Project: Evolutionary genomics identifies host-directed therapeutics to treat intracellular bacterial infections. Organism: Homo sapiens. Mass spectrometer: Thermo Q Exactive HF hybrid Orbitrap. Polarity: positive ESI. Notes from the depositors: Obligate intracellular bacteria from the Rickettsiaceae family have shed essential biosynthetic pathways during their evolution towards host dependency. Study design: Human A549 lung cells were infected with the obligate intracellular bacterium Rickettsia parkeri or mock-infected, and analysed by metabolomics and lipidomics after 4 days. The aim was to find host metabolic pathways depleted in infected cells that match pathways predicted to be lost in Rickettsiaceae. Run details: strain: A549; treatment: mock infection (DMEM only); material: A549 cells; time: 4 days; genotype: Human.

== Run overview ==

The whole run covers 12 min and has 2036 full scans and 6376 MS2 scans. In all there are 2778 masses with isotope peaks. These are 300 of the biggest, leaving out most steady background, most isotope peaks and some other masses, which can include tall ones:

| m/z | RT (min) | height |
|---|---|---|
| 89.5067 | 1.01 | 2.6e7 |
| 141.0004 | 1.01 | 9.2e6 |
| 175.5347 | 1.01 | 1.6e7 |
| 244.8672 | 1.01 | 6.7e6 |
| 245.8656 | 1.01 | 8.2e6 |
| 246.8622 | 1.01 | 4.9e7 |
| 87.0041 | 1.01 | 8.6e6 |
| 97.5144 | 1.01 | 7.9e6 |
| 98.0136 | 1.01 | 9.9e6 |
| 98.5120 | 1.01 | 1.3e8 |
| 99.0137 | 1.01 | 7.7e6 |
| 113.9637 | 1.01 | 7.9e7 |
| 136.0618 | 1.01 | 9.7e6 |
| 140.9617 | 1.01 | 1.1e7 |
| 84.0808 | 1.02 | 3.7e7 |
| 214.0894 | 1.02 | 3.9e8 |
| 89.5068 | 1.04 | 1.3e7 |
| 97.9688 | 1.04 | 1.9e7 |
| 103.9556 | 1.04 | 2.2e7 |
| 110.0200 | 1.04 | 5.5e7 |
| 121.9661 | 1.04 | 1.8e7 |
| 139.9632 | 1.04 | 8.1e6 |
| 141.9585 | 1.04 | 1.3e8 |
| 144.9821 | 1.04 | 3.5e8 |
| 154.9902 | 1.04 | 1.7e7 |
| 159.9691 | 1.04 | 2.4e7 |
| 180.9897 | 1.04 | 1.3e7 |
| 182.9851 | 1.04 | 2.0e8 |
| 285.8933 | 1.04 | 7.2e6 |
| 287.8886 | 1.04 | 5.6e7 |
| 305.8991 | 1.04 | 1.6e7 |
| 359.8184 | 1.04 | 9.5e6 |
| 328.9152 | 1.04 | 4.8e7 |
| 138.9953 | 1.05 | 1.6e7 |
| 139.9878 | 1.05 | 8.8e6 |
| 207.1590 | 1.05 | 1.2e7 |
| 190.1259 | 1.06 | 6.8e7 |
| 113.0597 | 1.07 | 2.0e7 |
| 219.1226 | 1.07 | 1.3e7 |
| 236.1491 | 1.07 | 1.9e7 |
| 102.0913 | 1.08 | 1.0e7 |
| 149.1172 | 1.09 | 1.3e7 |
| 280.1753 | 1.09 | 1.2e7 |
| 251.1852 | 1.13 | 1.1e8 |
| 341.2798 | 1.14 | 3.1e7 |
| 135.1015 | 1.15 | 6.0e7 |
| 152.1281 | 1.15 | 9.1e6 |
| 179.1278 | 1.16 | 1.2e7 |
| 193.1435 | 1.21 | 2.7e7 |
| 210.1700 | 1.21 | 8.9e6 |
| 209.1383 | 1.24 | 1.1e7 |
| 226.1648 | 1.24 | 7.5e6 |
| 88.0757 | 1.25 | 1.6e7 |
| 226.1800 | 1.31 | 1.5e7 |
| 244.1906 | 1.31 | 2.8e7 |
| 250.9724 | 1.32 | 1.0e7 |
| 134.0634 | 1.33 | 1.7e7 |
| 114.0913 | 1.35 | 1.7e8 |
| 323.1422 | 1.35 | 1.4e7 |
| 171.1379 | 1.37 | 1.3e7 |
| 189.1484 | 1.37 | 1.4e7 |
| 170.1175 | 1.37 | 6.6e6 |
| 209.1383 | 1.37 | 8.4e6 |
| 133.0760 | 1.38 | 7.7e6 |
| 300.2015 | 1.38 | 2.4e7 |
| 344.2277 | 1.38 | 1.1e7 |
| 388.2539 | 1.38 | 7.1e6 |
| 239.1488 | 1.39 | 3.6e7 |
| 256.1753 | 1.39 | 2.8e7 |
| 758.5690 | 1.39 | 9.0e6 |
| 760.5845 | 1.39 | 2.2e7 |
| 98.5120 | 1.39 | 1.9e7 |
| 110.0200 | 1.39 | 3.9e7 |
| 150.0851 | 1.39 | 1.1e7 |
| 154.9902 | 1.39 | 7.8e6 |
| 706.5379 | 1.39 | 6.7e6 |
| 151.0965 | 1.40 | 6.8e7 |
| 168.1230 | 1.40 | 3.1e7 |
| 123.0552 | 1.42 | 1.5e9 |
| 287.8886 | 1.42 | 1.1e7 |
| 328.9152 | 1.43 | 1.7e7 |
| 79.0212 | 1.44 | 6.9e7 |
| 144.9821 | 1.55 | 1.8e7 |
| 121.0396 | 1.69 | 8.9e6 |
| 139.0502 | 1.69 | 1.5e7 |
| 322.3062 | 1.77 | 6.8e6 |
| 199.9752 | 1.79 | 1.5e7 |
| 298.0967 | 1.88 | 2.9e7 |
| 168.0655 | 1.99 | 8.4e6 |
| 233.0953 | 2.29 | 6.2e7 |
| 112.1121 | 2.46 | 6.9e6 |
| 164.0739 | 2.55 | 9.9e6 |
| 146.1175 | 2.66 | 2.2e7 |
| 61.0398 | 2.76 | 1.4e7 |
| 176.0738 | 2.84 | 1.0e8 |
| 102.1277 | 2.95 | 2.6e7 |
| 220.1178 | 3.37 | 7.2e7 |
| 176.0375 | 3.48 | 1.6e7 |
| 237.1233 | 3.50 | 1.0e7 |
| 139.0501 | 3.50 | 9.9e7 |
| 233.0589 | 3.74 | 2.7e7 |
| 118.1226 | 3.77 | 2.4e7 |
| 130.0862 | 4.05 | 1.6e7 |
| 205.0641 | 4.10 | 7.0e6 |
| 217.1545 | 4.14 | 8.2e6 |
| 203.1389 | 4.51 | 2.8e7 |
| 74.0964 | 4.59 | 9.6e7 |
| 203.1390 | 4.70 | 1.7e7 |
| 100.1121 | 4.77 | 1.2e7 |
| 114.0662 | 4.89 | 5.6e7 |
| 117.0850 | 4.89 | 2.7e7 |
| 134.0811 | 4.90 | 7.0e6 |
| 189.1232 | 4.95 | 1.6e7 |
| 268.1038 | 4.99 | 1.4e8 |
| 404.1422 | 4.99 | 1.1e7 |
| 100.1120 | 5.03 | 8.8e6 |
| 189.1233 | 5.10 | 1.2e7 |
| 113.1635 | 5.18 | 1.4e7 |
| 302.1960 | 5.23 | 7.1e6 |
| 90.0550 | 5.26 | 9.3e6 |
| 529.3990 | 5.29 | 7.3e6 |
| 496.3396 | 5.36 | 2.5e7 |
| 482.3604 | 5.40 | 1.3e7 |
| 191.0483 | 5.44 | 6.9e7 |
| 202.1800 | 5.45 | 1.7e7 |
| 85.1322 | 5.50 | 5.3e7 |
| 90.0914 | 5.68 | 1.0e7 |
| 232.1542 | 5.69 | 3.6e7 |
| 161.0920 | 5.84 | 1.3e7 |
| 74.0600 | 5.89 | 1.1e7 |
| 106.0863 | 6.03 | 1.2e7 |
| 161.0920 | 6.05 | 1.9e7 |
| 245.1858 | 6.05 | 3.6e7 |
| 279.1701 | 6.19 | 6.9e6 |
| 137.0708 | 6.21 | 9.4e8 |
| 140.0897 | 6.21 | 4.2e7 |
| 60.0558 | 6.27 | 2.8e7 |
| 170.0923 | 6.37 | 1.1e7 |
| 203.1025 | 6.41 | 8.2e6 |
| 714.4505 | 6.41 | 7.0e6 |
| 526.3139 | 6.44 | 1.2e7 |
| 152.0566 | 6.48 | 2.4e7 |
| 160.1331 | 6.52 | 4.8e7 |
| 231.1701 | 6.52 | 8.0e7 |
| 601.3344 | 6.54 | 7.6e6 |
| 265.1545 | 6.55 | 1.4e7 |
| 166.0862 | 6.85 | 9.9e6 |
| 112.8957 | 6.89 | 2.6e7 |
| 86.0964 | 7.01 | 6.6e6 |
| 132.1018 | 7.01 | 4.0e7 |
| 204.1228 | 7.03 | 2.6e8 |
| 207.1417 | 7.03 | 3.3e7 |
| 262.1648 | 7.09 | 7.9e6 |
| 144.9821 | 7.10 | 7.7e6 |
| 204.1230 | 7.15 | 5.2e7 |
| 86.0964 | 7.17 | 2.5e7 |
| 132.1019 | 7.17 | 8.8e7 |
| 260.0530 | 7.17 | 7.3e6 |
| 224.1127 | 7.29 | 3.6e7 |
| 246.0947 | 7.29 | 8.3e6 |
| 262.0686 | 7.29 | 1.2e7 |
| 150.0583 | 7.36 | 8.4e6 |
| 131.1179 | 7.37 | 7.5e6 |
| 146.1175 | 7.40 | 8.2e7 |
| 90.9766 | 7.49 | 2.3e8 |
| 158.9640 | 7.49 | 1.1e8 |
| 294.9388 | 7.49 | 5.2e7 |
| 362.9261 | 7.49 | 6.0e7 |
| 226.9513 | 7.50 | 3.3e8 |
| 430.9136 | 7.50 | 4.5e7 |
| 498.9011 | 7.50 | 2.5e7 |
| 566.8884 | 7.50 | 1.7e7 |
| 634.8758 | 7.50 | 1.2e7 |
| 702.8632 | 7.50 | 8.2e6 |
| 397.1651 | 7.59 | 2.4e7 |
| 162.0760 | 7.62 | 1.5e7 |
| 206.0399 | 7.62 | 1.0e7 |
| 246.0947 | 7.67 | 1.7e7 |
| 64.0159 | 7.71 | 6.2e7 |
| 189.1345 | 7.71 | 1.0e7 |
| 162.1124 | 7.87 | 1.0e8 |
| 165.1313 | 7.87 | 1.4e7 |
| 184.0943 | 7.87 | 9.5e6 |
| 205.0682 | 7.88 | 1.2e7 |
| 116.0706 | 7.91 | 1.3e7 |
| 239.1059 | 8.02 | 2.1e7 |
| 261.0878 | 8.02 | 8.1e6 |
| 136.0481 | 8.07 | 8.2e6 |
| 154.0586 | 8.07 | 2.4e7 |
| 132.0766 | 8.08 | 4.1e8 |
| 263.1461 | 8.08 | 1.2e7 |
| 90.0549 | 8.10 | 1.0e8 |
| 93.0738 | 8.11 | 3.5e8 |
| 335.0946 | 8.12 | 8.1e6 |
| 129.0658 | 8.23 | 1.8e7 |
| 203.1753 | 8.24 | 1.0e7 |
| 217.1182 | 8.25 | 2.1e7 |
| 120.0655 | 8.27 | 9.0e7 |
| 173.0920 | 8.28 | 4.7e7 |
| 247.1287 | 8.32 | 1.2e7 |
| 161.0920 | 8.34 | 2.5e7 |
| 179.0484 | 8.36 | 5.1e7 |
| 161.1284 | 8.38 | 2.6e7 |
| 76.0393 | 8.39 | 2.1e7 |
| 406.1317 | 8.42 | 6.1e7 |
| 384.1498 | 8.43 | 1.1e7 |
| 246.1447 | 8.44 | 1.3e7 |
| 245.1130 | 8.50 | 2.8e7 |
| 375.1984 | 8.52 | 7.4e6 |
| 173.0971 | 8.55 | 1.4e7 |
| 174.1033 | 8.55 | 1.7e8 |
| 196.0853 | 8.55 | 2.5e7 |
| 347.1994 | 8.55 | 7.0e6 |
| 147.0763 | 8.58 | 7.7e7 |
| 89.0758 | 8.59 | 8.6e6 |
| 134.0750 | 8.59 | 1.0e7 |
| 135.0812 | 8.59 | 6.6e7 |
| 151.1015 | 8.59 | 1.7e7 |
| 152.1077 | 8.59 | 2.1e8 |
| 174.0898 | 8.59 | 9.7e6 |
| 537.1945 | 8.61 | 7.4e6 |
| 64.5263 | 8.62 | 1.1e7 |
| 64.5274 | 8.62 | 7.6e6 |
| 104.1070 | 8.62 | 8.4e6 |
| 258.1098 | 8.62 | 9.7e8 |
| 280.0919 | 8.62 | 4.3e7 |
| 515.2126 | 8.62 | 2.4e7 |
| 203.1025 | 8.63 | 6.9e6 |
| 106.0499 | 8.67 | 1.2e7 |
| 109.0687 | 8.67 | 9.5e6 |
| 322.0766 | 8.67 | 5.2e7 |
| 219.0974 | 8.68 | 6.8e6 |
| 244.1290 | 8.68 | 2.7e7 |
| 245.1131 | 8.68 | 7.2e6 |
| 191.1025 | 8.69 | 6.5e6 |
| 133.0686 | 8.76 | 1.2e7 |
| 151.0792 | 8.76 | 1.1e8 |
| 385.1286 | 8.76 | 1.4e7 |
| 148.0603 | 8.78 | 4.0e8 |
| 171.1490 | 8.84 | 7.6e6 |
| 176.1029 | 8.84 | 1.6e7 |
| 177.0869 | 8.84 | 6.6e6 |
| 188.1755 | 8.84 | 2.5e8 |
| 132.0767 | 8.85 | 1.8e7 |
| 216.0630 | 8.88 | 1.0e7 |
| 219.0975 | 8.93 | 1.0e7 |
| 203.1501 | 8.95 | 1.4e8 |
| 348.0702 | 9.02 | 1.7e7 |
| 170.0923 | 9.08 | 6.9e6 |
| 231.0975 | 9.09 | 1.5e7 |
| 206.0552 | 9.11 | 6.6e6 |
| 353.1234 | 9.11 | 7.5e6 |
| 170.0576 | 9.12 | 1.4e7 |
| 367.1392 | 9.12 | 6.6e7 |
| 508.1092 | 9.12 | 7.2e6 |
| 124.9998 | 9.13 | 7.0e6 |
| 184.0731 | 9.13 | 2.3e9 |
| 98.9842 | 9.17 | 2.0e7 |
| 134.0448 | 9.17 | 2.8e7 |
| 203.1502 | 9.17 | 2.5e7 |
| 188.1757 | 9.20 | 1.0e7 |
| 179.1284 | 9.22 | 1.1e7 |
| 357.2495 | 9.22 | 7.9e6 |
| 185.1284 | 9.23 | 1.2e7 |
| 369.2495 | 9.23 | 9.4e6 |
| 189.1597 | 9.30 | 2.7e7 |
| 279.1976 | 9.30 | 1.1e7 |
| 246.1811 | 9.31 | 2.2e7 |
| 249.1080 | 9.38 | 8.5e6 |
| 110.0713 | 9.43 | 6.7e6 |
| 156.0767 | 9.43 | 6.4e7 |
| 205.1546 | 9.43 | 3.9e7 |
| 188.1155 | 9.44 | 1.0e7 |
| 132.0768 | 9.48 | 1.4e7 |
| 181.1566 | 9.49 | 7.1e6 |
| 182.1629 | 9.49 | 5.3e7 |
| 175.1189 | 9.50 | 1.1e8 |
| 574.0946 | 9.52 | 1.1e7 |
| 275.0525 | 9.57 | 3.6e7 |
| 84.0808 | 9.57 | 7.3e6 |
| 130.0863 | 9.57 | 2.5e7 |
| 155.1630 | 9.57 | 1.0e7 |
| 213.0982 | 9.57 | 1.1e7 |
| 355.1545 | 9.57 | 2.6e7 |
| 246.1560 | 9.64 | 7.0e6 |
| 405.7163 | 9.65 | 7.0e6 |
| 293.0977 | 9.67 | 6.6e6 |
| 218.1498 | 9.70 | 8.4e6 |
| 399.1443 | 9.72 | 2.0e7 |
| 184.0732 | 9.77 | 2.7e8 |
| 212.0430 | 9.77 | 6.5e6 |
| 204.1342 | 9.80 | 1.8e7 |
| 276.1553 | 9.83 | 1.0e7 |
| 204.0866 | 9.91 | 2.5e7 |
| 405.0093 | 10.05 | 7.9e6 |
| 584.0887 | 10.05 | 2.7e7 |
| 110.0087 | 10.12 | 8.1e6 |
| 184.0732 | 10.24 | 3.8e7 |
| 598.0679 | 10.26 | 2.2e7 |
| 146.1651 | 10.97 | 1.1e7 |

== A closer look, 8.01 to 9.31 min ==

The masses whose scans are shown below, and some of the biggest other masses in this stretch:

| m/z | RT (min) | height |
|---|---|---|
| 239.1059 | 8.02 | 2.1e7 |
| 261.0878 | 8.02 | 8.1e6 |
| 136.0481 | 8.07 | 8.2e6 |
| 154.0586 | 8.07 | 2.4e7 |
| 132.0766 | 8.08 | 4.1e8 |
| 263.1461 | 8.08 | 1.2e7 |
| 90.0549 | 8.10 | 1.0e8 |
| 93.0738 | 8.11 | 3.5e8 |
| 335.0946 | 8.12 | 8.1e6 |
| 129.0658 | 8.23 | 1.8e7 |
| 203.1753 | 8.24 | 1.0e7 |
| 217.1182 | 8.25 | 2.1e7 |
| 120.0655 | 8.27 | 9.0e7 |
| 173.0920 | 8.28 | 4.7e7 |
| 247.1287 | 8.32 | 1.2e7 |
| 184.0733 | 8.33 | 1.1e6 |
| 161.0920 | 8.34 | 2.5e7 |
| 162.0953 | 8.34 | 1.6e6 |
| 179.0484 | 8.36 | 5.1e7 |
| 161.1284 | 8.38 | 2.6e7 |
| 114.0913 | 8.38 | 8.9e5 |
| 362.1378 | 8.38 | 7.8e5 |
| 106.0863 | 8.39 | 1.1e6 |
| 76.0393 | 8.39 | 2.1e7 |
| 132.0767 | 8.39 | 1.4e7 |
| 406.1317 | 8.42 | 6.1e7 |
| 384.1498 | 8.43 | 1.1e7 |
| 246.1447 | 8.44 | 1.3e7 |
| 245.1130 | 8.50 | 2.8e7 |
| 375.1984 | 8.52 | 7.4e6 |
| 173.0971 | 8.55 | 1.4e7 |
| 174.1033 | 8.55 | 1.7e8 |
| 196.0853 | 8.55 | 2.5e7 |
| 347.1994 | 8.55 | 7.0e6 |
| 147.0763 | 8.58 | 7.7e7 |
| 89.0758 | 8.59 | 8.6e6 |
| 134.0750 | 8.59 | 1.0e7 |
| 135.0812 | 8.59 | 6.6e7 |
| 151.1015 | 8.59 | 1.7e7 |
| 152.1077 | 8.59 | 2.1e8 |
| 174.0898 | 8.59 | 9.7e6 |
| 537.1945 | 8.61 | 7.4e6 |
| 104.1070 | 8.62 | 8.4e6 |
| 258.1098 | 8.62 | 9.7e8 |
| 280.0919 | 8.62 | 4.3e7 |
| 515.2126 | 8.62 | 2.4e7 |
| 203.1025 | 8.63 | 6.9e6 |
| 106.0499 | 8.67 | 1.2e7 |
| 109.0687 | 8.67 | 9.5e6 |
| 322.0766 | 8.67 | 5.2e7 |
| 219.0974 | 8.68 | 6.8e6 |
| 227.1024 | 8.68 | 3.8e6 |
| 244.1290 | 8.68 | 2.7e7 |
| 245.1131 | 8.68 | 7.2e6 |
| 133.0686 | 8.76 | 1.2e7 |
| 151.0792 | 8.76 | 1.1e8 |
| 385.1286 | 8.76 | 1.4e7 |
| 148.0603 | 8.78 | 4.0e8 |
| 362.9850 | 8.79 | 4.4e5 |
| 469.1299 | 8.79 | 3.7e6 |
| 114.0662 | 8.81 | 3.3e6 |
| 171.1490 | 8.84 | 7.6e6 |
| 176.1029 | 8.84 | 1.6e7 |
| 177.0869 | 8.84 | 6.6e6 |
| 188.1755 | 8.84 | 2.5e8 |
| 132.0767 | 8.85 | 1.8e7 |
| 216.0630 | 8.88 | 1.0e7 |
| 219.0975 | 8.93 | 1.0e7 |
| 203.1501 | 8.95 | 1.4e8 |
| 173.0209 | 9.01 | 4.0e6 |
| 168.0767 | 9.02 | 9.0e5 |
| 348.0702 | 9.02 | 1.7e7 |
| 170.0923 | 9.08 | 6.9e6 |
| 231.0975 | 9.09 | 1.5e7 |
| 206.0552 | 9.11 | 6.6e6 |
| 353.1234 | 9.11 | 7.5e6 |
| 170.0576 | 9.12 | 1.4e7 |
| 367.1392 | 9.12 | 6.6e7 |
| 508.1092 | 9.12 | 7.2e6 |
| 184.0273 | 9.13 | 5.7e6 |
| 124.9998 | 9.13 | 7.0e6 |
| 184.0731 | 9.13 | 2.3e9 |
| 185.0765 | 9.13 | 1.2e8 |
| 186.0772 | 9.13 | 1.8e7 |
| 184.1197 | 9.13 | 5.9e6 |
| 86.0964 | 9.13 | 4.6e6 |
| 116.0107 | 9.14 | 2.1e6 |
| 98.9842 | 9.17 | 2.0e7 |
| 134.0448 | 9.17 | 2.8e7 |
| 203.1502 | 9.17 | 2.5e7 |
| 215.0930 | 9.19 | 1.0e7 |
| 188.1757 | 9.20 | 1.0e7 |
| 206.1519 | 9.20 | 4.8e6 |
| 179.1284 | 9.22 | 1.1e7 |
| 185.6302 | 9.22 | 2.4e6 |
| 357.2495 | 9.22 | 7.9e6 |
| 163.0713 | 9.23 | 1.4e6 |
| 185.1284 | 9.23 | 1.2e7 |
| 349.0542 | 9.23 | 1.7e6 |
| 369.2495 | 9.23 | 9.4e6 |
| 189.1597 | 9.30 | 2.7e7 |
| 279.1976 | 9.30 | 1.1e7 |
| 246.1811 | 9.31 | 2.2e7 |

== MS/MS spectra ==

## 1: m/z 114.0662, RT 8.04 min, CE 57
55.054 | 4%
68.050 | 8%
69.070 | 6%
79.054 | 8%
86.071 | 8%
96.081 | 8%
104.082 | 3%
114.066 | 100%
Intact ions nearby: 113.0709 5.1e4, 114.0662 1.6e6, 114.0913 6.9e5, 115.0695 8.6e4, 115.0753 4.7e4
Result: The ion is C4H8N3O+. This scan alone may not settle the call.

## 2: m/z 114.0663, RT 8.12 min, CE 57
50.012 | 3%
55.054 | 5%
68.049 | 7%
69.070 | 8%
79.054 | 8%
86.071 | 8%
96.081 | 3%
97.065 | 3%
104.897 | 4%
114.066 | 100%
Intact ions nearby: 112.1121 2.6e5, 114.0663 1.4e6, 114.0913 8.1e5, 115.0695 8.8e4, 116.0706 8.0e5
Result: The ion is C4H8N3O+. This scan alone may not settle the call.

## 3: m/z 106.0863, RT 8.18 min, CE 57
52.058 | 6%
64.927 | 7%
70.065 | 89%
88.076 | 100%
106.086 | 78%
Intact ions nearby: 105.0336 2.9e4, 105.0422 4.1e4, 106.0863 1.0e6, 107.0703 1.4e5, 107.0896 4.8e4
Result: [M+H]+ of C4H11NO2, probably Diethanolamine, OCCNCCO. Likely class: Organonitrogen compounds.
Peak assignments:
- 70.065 C4H8N+ (2 H2O lost)
- 88.076 C4H10NO+ (H2O lost)
- 106.086 C4H12NO2+ precursor
Ranked candidates for C4H11NO2 [M+H]+:
- Diethanolamine, OCCNCCO (0.87)
- something else (0.13)

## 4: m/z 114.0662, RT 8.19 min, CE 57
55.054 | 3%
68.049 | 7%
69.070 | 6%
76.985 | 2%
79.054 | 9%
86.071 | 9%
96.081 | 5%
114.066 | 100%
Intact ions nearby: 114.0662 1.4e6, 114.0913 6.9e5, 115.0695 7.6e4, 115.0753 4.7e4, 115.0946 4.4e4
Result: The ion is C4H8N3O+. This scan alone may not settle the call.

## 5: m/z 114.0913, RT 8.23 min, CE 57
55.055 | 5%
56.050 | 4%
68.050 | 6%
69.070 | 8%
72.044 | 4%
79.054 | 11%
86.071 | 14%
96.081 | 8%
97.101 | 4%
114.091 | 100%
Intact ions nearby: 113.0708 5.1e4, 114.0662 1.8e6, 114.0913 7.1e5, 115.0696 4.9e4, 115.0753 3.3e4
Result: The ion is C6H12NO+. The spectrum may be mixed.
Peak assignments:
- 55.055 C4H7+ (C2H5NO lost)
- 56.050 C3H6N+ (C3H6O lost)
- 68.050 C4H6N+ (C2H6O lost)
- 69.070 C5H9+ (CH3NO lost)
- 72.044 C3H6NO+ (C3H6 lost)
- 79.054 C6H7+ (H2O + NH3 lost)
- 96.081 C6H10N+ (H2O lost)
- 114.091 C6H12NO+ precursor

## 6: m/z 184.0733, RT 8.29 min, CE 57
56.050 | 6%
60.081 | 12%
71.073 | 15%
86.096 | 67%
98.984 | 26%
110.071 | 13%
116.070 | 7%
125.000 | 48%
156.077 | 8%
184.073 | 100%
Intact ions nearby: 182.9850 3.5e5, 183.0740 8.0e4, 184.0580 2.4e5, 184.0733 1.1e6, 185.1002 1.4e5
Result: The ion is C5H15NO4P+.
Peak assignments:
- 56.050 C3H6N+
- 60.081 C3H10N+ (C2H5O4P lost)
- 86.096 C5H12N+ (H3PO4 lost)
- 98.984 H4O4P+ (C5H11N lost)
- 125.000 C2H6O4P+ (C3H9N lost)
- 184.073 C5H15NO4P+ precursor

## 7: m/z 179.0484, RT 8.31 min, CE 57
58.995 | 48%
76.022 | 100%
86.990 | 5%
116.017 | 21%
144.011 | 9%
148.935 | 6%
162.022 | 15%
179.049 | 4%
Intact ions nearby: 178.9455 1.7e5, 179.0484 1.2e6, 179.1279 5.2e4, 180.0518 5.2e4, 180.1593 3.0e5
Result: Neutral formula C5H10N2O3S ([M+H]+); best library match Cys-gly, SMILES NC(CS)C(O)=NCC(=O)O.
Peak assignments:
- 58.995 C2H3S+ (C3H8N2O3 lost)
- 76.022 C2H6NS+ (C3H5NO3 lost)
- 86.990 C3H3OS+ (C2H8N2O2 lost)
- 116.017 C4H6NOS+ (CH5NO2 lost)
- 179.049 C5H11N2O3S+ precursor

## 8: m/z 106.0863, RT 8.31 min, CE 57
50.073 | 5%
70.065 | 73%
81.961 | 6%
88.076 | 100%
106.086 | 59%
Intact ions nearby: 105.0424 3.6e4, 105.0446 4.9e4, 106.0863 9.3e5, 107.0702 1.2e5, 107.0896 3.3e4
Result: Likely formula C4H11NO2 ([M+H]+, ion C4H12NO2+).
Peak assignments:
- 70.065 C4H8N+ (2 H2O lost)
- 88.076 C4H10NO+ (H2O lost)
- 106.086 C4H12NO2+ precursor
Ranked candidates for C4H11NO2 [M+H]+:
- Diethanolamine, OCCNCCO (0.07)
- 1-aminobutane-1,3-diol, CC(O)CC(N)O (0.07)
- 1-[hydroxy(methyl)amino]propan-2-ol, CC(O)CN(C)O (0.07)
- 1-(methylamino)propane-2,2-diol, CNCC(C)(O)O (0.04)
- Threoninol, CC(O)C(N)CO (0.04)
- something else (0.71)

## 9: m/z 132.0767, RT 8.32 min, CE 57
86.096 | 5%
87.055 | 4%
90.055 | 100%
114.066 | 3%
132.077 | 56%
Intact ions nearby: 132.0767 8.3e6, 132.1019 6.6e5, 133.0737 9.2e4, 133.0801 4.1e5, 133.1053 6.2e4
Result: Neutral formula C4H9N3O2 ([M+H]+); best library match Creatine, SMILES N=C(N)N(C)CC(=O)O.
Peak assignments:
- 87.055 C3H7N2O+ (CH3NO lost)
- 90.055 C3H8NO2+ (CH2N2 lost)
- 114.066 C4H8N3O+ (H2O lost)
- 132.077 C4H10N3O2+ precursor

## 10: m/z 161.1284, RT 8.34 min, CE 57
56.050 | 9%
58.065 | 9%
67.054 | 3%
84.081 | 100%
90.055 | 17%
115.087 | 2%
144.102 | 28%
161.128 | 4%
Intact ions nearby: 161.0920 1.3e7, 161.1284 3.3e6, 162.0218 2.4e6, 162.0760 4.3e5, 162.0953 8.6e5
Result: The ion is C7H17N2O2+. Likely class: Carboxylic acids and derivatives.
Peak assignments:
- 56.050 C3H6N+ (C4H11NO2 lost)
- 58.065 C3H8N+ (C4H9NO2 lost)
- 84.081 C5H10N+ (C2H7NO2 lost)
- 90.055 C3H8NO2+ (C4H9N lost)
- 144.102 C7H14NO2+ (NH3 lost)
- 161.128 C7H17N2O2+ precursor

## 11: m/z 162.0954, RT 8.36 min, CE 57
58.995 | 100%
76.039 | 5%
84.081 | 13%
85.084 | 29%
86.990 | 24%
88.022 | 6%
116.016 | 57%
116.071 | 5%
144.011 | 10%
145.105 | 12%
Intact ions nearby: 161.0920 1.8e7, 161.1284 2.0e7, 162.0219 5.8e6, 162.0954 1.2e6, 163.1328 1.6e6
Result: The ion is C6H13N2O3+. What was isolated is the M+1 isotope of that ion. The spectrum may be mixed.

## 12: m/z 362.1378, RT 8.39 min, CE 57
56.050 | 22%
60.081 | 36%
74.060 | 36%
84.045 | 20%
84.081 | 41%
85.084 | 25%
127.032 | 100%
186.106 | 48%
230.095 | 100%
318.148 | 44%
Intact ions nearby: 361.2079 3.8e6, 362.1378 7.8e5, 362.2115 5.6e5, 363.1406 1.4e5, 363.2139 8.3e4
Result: Best ion formula, uncertain: C14H24N3O6S+.
Peak assignments:
- 56.050 C3H6N+
- 60.081 C3H10N+
- 74.060 C3H8NO+
- 84.045 C4H6NO+
- 84.081 C5H10N+
- 127.032 C5H7N2S+
- 186.106 C8H16N3S+ (C6H8O6 lost)
- 230.095 C9H16N3O2S+ (C5H8O4 lost)
- 318.148 C13H24N3O4S+ (CO2 lost)

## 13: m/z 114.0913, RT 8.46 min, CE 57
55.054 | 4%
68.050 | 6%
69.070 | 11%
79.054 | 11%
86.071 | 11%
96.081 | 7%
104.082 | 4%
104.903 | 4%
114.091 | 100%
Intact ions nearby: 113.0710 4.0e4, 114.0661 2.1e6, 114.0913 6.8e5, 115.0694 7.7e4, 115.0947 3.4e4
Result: Tentatively Caprolactam, OC1=NCCCCC1 or a related isomer (C6H11NO, [M+H]+). The spectrum may be mixed.
Peak assignments:
- 55.054 C4H7+ (C2H5NO lost)
- 68.050 C4H6N+ (C2H6O lost)
- 69.070 C5H9+ (CH3NO lost)
- 79.054 C6H7+ (H2O + NH3 lost)
- 96.081 C6H10N+ (H2O lost)
- 114.091 C6H12NO+ precursor
Ranked candidates for C6H11NO [M+H]+:
- Caprolactam, OC1=NCCCCC1 (0.39)
- something else (0.61)

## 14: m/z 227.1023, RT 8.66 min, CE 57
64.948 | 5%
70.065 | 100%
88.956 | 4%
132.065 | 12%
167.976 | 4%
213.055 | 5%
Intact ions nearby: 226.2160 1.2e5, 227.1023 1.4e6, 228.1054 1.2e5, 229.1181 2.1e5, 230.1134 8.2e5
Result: Best ion formula, uncertain: C10H15N2O4+.
Peak assignments:
- 70.065 C4H8N+ (C6H7NO4 lost)
- 132.065 C5H10NO3+ (C5H5NO lost)

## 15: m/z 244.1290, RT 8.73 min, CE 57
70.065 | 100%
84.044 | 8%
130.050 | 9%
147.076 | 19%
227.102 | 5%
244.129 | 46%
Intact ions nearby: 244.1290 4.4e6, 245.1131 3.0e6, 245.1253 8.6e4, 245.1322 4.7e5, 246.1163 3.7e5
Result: Likely Pro-Gln, NC(=O)CCC(NC(=O)C1CCCN1)C(=O)O or a close isomer (C10H17N3O4, [M+H]+).
Peak assignments:
- 70.065 C4H8N+ (C6H10N2O4 lost)
- 84.044 C4H6NO+ (C6H12N2O3 lost)
- 130.050 C5H8NO3+ (C5H10N2O lost)
- 147.076 C5H11N2O3+ (C5H7NO lost)
- 227.102 C10H15N2O4+ (NH3 lost)
- 244.129 C10H18N3O4+ precursor

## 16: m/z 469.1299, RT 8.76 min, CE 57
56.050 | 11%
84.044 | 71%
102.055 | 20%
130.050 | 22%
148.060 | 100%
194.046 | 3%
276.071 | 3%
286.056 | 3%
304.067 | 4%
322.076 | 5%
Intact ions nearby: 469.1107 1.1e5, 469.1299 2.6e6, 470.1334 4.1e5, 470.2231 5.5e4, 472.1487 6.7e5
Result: Formula only (level 4): C16H24N2O14, [M+H]+.
Peak assignments:
- 56.050 C3H6N+
- 84.044 C4H6NO+
- 102.055 C4H8NO2+
- 130.050 C5H8NO3+
- 148.060 C5H10NO4+
- 322.076 C11H16NO10+ (C5H9NO4 lost)

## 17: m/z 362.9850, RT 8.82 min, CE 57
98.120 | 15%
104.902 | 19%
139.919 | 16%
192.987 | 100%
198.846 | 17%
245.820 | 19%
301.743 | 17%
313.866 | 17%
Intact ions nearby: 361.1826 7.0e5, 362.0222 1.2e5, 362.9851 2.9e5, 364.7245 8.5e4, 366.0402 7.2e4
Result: Best ion formula, uncertain: C6H14NaO12P2+. Some main peaks are unassigned, so the spectrum may be mixed.

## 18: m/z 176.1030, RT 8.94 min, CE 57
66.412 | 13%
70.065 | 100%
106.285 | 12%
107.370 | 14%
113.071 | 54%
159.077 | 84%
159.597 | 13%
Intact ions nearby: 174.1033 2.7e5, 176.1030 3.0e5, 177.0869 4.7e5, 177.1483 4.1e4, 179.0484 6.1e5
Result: [M+H]+ of C6H13N3O3, probably Citrulline, NC(=O)NCCCC(N)C(=O)O. Likely class: Carboxylic acids and derivatives.
Peak assignments:
- 70.065 C4H8N+ (C2H6N2O3 lost)
- 113.071 C5H9N2O+ (CH5NO2 lost)
- 159.077 C6H11N2O3+ (NH3 lost)
Ranked candidates for C6H13N3O3 [M+H]+:
- Citrulline, NC(=O)NCCCC(N)C(=O)O (0.80)
- something else (0.20)

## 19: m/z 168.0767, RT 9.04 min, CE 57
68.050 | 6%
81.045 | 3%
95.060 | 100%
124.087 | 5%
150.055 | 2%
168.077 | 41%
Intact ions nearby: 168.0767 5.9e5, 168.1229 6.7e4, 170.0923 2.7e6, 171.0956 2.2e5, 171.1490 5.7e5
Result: [M+H]+ of C7H9N3O2, probably Spinacine, O=C(O)C1Cc2[nH]cnc2CN1. Likely class: Carboxylic acids and derivatives.
Peak assignments:
- 68.050 C4H6N+ (C3H4N2O2 lost)
- 95.060 C5H7N2+ (C2H3NO2 lost)
- 124.087 C6H10N3+ (CO2 lost)
- 168.077 C7H10N3O2+ precursor
Ranked candidates for C7H9N3O2 [M+H]+:
- Spinacine, O=C(O)C1Cc2[nH]cnc2CN1 (0.86)
- something else (0.14)

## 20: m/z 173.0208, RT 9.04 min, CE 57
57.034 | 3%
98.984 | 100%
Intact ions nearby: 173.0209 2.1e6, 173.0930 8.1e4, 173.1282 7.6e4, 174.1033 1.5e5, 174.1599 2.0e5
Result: Tentatively Glycerol 3-phosphate, O=P(O)(O)OCC(O)CO (C3H9O6P, [M+H]+).
Peak assignments:
- 98.984 H4O4P+ (C3H6O2 lost)
Ranked candidates for C3H9O6P [M+H]+:
- Glycerol 3-phosphate, O=P(O)(O)OCC(O)CO (0.52)
- Glycerol 2-phosphate, O=P(O)(O)OC(CO)CO (0.13)
- something else (0.35)

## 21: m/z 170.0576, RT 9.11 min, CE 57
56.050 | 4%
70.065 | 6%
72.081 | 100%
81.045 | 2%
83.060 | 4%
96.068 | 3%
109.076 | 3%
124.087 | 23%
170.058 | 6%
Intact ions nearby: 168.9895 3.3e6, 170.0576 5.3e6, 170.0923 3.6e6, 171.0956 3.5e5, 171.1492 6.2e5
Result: [M+H]+ of C4H12NO4P, probably Demanyl phosphate, CN(C)CCOP(=O)(O)O. Likely class: Organic phosphoric acids and derivatives.
Peak assignments:
- 70.065 C4H8N+
- 72.081 C4H10N+ from *CCN(C)C
- 170.058 C4H13NO4P+ precursor
Ranked candidates for C4H12NO4P [M+H]+:
- Demanyl phosphate, CN(C)CCOP(=O)(O)O (0.80)
- something else (0.20)

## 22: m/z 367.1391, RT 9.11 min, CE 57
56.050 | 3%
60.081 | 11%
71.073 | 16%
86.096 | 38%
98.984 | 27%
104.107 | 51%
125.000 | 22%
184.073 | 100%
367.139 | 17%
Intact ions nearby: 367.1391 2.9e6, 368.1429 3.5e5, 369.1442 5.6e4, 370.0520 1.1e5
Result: Best ion formula, uncertain: C10H29N2O8P2+.
Peak assignments:
- 60.081 C3H10N+
- 86.096 C5H12N+
- 98.984 H4O4P+
- 104.107 C5H14NO+
- 125.000 C2H6O4P+
- 184.073 C5H15NO4P+ (C5H14NO4P lost)
- 367.139 C10H29N2O8P2+ precursor

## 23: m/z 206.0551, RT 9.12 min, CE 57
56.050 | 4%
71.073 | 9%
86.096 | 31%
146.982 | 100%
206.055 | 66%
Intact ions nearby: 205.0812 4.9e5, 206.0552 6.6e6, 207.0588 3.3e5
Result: [M+Na]+ of C5H14NO4P, probably Phosphocholine, C[N+](C)(C)CCOP(=O)([O-])O. Likely class: Organic phosphoric acids and derivatives.
Peak assignments:
- 86.096 C5H12N+ (H2NaO4P lost)
- 146.982 C2H5NaO4P+ (C3H9N lost)
- 206.055 C5H14NNaO4P+ precursor
Ranked candidates for C5H14NO4P [M+Na]+:
- Phosphocholine, C[N+](C)(C)CCOP(=O)([O-])O (0.89)
- something else (0.11)

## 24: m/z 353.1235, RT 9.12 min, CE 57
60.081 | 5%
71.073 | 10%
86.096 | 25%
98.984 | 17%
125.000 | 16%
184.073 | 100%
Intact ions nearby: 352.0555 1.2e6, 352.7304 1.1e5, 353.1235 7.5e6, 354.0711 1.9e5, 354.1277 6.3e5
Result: Fragments with one fitting formula: 86.096 C5H12N+, 60.081 C3H10N+.

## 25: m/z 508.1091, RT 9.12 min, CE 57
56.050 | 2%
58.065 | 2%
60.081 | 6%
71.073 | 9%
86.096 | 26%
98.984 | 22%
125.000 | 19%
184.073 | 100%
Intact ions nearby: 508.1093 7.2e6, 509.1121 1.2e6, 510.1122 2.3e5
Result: Fragments with one fitting formula: 86.096 C5H12N+, 60.081 C3H10N+.

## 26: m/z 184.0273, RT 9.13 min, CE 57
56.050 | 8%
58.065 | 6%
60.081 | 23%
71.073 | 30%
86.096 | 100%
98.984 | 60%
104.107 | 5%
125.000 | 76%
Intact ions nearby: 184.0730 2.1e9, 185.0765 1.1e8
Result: Fragments with one fitting formula: 60.081 C3H10N+, 58.065 C3H8N+, 56.050 C3H6N+. The spectrum may be mixed.

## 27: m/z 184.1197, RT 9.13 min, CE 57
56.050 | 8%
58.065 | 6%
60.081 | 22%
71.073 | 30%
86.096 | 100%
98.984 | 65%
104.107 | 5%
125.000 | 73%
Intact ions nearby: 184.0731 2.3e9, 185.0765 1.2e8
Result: Fragments with one fitting formula: 60.081 C3H10N+. The spectrum may be mixed.

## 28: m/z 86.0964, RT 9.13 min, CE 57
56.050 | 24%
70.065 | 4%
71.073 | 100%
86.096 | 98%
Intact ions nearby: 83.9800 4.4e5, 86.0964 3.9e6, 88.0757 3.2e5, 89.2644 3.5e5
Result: Likely formula C5H11N ([M+H]+, ion C5H12N+). This scan alone may not settle the call.
Peak assignments:
- 56.050 C3H6N+ (C2H6 lost)
- 70.065 C4H8N+ (CH4 lost)
- 86.096 C5H12N+ precursor
Ranked candidates:
- diethyl(methanidylidene)azanium, [CH-]=[N+](CC)CC as [M+H]+ (0.11)
- n,n,n-trimethylethenaminium, C=C[N+](C)(C)C as [M]+ (0.08)
- 2-ethyl-1-methylaziridine, CCC1CN1C as [M+H]+ (0.05)
- something else (0.76)

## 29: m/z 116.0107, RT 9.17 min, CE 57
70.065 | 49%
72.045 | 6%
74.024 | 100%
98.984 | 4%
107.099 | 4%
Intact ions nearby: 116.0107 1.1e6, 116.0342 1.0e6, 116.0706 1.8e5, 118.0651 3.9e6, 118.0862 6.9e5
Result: Unknown. The spectrum may be mixed.

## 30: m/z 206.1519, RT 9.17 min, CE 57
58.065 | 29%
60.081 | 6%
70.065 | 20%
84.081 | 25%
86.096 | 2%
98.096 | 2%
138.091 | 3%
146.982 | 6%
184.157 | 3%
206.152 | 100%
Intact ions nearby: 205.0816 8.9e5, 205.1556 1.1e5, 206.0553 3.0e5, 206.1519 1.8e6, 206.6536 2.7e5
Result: Reads as multiply charged ion. This ion alone may not settle the call.

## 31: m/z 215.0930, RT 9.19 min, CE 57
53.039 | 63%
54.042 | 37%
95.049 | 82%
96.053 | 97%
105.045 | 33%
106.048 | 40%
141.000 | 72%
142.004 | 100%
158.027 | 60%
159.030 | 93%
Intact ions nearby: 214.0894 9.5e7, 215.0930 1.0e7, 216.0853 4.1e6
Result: Mass differences fit C4H8 to 159.030. Fragments with one fitting formula: 105.045 C6H5N2+, 95.049 C6H7O+, 53.039 C4H5+.

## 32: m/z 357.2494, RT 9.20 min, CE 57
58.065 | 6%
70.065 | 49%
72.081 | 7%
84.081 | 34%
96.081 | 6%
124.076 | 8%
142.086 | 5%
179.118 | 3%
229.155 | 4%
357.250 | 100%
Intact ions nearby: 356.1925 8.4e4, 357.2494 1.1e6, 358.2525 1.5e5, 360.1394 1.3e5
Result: Best ion formula, uncertain: C17H33N4O4+. This scan alone may not settle the call.
Peak assignments:
- 58.065 C3H8N+
- 70.065 C4H8N+
- 72.081 C4H10N+
- 84.081 C5H10N+
- 96.081 C6H10N+
- 124.076 C7H10NO+
- 142.086 C7H12NO2+
- 179.118 C10H15N2O+ (C7H18N2O3 lost)
- 229.155 C11H21N2O3+ (C6H12N2O lost)
- 357.250 C17H33N4O4+ precursor

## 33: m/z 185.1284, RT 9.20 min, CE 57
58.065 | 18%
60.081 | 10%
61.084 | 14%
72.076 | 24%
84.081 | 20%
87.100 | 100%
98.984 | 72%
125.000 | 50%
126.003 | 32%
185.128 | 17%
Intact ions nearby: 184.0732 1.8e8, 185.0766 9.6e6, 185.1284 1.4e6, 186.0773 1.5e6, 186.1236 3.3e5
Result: Reads as multiply charged ion. This ion alone may not settle the call. The spectrum may be mixed.

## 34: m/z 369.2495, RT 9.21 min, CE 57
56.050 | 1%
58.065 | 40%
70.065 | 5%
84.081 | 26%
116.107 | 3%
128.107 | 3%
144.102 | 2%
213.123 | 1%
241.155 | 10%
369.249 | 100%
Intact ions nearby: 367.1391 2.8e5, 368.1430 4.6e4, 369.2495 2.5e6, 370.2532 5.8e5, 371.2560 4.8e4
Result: Best ion formula, uncertain: C18H33N4O4+.
Peak assignments:
- 58.065 C3H8N+
- 70.065 C4H8N+
- 84.081 C5H10N+
- 116.107 C6H14NO+
- 128.107 C7H14NO+
- 241.155 C12H21N2O3+ (C6H12N2O lost)
- 369.249 C18H33N4O4+ precursor

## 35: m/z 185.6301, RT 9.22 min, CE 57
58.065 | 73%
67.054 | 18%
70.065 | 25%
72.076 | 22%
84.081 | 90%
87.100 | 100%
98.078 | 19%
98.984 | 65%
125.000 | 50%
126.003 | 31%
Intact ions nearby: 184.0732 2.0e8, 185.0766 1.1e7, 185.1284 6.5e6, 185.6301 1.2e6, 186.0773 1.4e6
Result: Not annotated. The spectrum may be mixed.

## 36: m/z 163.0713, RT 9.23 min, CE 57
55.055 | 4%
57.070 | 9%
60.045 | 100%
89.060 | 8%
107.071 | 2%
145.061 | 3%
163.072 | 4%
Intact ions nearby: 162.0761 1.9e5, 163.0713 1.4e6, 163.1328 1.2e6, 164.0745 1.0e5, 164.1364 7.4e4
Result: Likely Serylglycine, NC(CO)C(=O)NCC(=O)O or a close isomer (C5H10N2O4, [M+H]+). Likely class: Carboxylic acids and derivatives.
Peak assignments:
- 57.070 C4H9+ (CH2N2O4 lost)
- 60.045 C2H6NO+ (C3H5NO3 lost)
- 89.060 C4H9O2+ (CH2N2O2 lost)
- 163.072 C5H11N2O4+ precursor

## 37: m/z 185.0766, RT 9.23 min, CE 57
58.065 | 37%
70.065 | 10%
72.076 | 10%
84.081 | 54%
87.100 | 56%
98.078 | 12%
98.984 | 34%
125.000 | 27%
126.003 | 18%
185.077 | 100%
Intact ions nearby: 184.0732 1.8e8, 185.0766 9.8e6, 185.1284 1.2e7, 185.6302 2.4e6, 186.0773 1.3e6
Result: The ion is C5H15NO4P+. What was isolated is the M+1 isotope of that ion. The spectrum may be mixed.

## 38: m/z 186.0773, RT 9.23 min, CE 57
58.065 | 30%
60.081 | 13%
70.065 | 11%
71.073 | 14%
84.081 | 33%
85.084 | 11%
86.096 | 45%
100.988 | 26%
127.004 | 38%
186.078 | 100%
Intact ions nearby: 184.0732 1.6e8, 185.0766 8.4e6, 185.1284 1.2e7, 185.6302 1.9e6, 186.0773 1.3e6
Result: Mass differences fit C3H9N to 127.004. Fragments with one fitting formula: 84.081 C5H10N+, 70.065 C4H8N+, 60.081 C3H10N+, 58.065 C3H8N+. The spectrum may be mixed.

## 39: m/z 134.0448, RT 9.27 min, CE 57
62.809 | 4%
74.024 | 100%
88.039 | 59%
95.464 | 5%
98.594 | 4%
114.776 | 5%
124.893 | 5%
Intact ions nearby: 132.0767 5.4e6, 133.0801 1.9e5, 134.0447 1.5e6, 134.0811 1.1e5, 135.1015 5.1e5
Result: The ion is C4H8NO4+. Possibly formed in the source.
Peak assignments:
- 74.024 C2H4NO2+ (C2H4O2 lost)
- 88.039 C3H6NO2+ (CH2O2 lost)

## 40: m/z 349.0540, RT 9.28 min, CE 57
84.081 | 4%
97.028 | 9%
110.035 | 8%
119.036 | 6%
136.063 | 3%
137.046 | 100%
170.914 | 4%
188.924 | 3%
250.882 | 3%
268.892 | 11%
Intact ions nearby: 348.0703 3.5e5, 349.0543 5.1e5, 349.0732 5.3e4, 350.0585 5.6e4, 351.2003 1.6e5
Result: [M+H]+ of C10H13N4O8P, probably Inosine-5'-monophosphate, O=c1nc[nH]c2c1ncn2C1OC(COP(=O)(O)O)C(O)C1O. Likely class: Purine nucleotides.
Peak assignments:
- 97.028 C5H5O2+
- 110.035 C4H4N3O+
- 119.036 C5H3N4+
- 137.046 C5H5N4O+ from *n1cnc2c(=O)nc[nH]c21
Ranked candidates for C10H13N4O8P [M+H]+:
- Inosine-5'-monophosphate, O=c1nc[nH]c2c1ncn2C1OC(COP(=O)(O)O)C(O)C1O (0.85)
- something else (0.15)

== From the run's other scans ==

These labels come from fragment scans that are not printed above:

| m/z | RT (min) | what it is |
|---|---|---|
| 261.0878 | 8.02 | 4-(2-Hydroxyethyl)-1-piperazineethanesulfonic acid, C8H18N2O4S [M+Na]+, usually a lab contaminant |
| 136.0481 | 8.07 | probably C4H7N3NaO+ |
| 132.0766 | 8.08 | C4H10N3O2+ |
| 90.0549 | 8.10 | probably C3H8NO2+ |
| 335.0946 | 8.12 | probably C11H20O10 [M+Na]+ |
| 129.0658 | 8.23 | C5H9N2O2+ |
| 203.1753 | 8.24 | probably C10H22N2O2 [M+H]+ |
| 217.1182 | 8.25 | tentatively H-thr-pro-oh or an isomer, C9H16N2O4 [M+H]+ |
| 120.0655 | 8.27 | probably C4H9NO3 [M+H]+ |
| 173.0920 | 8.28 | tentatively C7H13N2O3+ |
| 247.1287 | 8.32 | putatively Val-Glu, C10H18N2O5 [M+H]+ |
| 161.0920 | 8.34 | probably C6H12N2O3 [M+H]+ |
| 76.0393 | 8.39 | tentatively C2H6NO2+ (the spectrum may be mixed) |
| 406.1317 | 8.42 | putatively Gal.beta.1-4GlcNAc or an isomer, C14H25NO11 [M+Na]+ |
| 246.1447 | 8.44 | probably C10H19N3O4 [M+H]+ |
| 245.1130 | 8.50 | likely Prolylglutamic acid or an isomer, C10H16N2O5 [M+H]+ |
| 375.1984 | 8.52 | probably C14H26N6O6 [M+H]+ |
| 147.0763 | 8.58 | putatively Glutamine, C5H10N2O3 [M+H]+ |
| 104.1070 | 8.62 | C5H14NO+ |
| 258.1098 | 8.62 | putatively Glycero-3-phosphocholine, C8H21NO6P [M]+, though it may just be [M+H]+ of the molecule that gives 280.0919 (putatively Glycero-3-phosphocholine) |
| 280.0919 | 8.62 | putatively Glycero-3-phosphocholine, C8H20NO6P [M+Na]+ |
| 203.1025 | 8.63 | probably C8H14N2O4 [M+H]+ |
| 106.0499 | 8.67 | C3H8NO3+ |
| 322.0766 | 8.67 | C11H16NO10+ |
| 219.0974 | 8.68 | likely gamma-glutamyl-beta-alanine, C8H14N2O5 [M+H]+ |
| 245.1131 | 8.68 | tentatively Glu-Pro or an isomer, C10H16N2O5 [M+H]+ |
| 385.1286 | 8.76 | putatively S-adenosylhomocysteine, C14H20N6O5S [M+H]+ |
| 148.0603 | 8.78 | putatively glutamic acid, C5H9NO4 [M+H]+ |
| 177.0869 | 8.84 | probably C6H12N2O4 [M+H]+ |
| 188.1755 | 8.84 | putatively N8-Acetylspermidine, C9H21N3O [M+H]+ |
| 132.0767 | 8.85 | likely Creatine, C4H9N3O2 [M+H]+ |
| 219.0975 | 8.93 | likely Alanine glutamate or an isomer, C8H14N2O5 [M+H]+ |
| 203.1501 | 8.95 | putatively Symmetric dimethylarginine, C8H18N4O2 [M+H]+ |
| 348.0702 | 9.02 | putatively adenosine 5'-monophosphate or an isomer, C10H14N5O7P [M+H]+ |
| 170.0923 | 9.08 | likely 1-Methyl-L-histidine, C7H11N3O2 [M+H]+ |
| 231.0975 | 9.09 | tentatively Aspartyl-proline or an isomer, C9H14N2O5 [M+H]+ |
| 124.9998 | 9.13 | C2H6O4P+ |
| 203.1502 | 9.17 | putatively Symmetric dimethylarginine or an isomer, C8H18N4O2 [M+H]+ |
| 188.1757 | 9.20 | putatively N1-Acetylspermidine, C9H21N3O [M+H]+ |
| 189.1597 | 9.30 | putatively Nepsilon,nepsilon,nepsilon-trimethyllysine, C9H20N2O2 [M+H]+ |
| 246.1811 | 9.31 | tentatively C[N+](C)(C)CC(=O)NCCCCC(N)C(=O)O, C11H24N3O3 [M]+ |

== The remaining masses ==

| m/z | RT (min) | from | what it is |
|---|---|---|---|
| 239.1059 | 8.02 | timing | probably [M+H]+ of the molecule that gives 261.0878 (C8H18N2O4S), usually a lab contaminant |
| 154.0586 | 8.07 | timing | probably [M+Na]+ of the molecule that gives 132.0766 (C4H9N3O2) |
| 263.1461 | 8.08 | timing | probably [2M+H]+ of the molecule that gives 132.0766 (C4H9N3O2) |
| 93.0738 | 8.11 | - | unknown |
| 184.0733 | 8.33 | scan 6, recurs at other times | C5H15NO4P+ (perhaps background, or a peak's tail) |
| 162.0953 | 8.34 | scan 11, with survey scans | probably an isotope peak of 161.0920 |
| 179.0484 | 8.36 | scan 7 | putatively Cys-gly, C5H10N2O3S [M+H]+ |
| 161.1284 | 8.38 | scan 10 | C7H17N2O2+ |
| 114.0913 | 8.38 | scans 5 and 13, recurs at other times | tentatively Caprolactam or an isomer, C6H11NO [M+H]+ (the spectrum may be mixed), usually a lab contaminant (perhaps background, or a peak's tail) |
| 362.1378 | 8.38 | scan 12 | tentatively C14H24N3O6S+ |
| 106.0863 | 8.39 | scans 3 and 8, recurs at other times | likely Diethanolamine, C4H11NO2 [M+H]+, usually a lab contaminant (perhaps background, or a peak's tail) |
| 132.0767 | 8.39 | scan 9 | putatively Creatine, C4H9N3O2 [M+H]+ |
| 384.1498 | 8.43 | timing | probably [M+H]+ of the molecule that gives 406.1317 (putatively Gal.beta.1-4GlcNAc or an isomer) |
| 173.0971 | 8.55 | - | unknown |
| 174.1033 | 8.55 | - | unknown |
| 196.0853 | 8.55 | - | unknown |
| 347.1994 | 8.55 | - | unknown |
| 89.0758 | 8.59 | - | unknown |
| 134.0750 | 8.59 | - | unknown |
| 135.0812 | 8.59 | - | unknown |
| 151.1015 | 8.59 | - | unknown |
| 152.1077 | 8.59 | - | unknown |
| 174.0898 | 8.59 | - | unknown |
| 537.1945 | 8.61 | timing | probably [2M+Na]+ of the molecule that gives 280.0919 (putatively Glycero-3-phosphocholine) |
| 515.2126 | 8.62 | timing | probably [2M+H]+ of the molecule that gives 280.0919 (putatively Glycero-3-phosphocholine) |
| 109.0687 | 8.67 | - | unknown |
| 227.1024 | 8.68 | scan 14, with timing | probably [M+H-NH3]+ of the molecule that gives 244.1290 (likely Pro-Gln or an isomer) |
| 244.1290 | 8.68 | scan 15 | likely Pro-Gln or an isomer, C10H17N3O4 [M+H]+ |
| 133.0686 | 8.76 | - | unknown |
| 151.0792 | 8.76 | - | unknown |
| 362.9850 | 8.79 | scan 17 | tentatively C6H14NaO12P2+ (the spectrum may be mixed) |
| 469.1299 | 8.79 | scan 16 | probably C16H24N2O14 [M+H]+ |
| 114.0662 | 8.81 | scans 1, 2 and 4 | probably C4H8N3O+ |
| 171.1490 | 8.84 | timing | probably [M+H-NH3]+ of the molecule that gives 188.1755 (putatively N8-Acetylspermidine) |
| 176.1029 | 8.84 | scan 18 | likely Citrulline, C6H13N3O3 [M+H]+ |
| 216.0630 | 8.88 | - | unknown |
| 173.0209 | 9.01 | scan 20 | tentatively Glycerol 3-phosphate, C3H9O6P [M+H]+ |
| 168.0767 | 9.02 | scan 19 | likely Spinacine, C7H9N3O2 [M+H]+ |
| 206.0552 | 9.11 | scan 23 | likely Phosphocholine, C5H14NO4P [M+Na]+ |
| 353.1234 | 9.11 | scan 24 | unknown |
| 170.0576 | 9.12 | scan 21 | likely Demanyl phosphate, C4H12NO4P [M+H]+ |
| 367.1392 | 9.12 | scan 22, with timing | probably [2M+H]+ of the molecule that gives 206.0552 (likely Phosphocholine) |
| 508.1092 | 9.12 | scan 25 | unknown |
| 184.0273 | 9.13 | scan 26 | unknown |
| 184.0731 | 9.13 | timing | probably [M+H]+ of the molecule that gives 206.0552 (likely Phosphocholine) |
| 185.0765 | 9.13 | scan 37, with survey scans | probably an isotope peak of 184.0731 |
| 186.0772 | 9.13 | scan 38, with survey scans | probably an isotope peak of 184.0731 |
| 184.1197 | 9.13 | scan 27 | unknown |
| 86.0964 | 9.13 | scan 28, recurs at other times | probably C5H11N [M+H]+ (perhaps background, or a peak's tail) |
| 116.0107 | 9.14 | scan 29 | unknown |
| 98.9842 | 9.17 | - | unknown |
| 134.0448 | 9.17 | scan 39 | C4H8NO4+ |
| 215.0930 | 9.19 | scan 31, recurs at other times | unknown (perhaps background, or a peak's tail) |
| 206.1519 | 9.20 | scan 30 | probably a multiply charged ion |
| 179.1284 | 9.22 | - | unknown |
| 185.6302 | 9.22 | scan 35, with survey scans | probably an isotope peak of 185.1284 |
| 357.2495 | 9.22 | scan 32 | tentatively C17H33N4O4+ |
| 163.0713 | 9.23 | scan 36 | likely Serylglycine or an isomer, C5H10N2O4 [M+H]+ |
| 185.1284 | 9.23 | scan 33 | probably a multiply charged ion |
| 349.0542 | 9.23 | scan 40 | likely Inosine-5'-monophosphate, C10H13N4O8P [M+H]+ |
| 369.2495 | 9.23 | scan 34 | tentatively C18H33N4O4+ |
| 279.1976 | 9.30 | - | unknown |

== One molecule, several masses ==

- At 8.02 min, 2 masses probably come from one molecule, 4-(2-Hydroxyethyl)-1-piperazineethanesulfonic acid (C8H18N2O4S), usually a lab contaminant: 261.0878 [M+Na]+ and 239.1059 [M+H]+.
- At 8.08 min, 3 masses probably come from one molecule, C4H9N3O2: 132.0766 [M+H]+, 154.0586 [M+Na]+ and 263.1461 [2M+H]+.
- At 8.42 min, 2 masses probably come from one molecule, putatively Gal.beta.1-4GlcNAc or an isomer (C14H25NO11): 406.1317 [M+Na]+ and 384.1498 [M+H]+.
- At 8.62 min, 3 masses probably come from one molecule, putatively Glycero-3-phosphocholine (C8H20NO6P): 280.0919 [M+Na]+, 515.2126 [2M+H]+ and 537.1945 [2M+Na]+.
- At 8.68 min, 2 masses probably come from one molecule, likely Pro-Gln or an isomer (C10H17N3O4): 244.1290 [M+H]+ and 227.1024 [M+H-NH3]+.
- At 8.84 min, 2 masses probably come from one molecule, putatively N8-Acetylspermidine (C9H21N3O): 188.1755 [M+H]+ and 171.1490 [M+H-NH3]+.
- At 9.11 min, 3 masses probably come from one molecule, likely Phosphocholine (C5H14NO4P): 206.0552 [M+Na]+, 184.0731 [M+H]+ and 367.1392 [2M+H]+.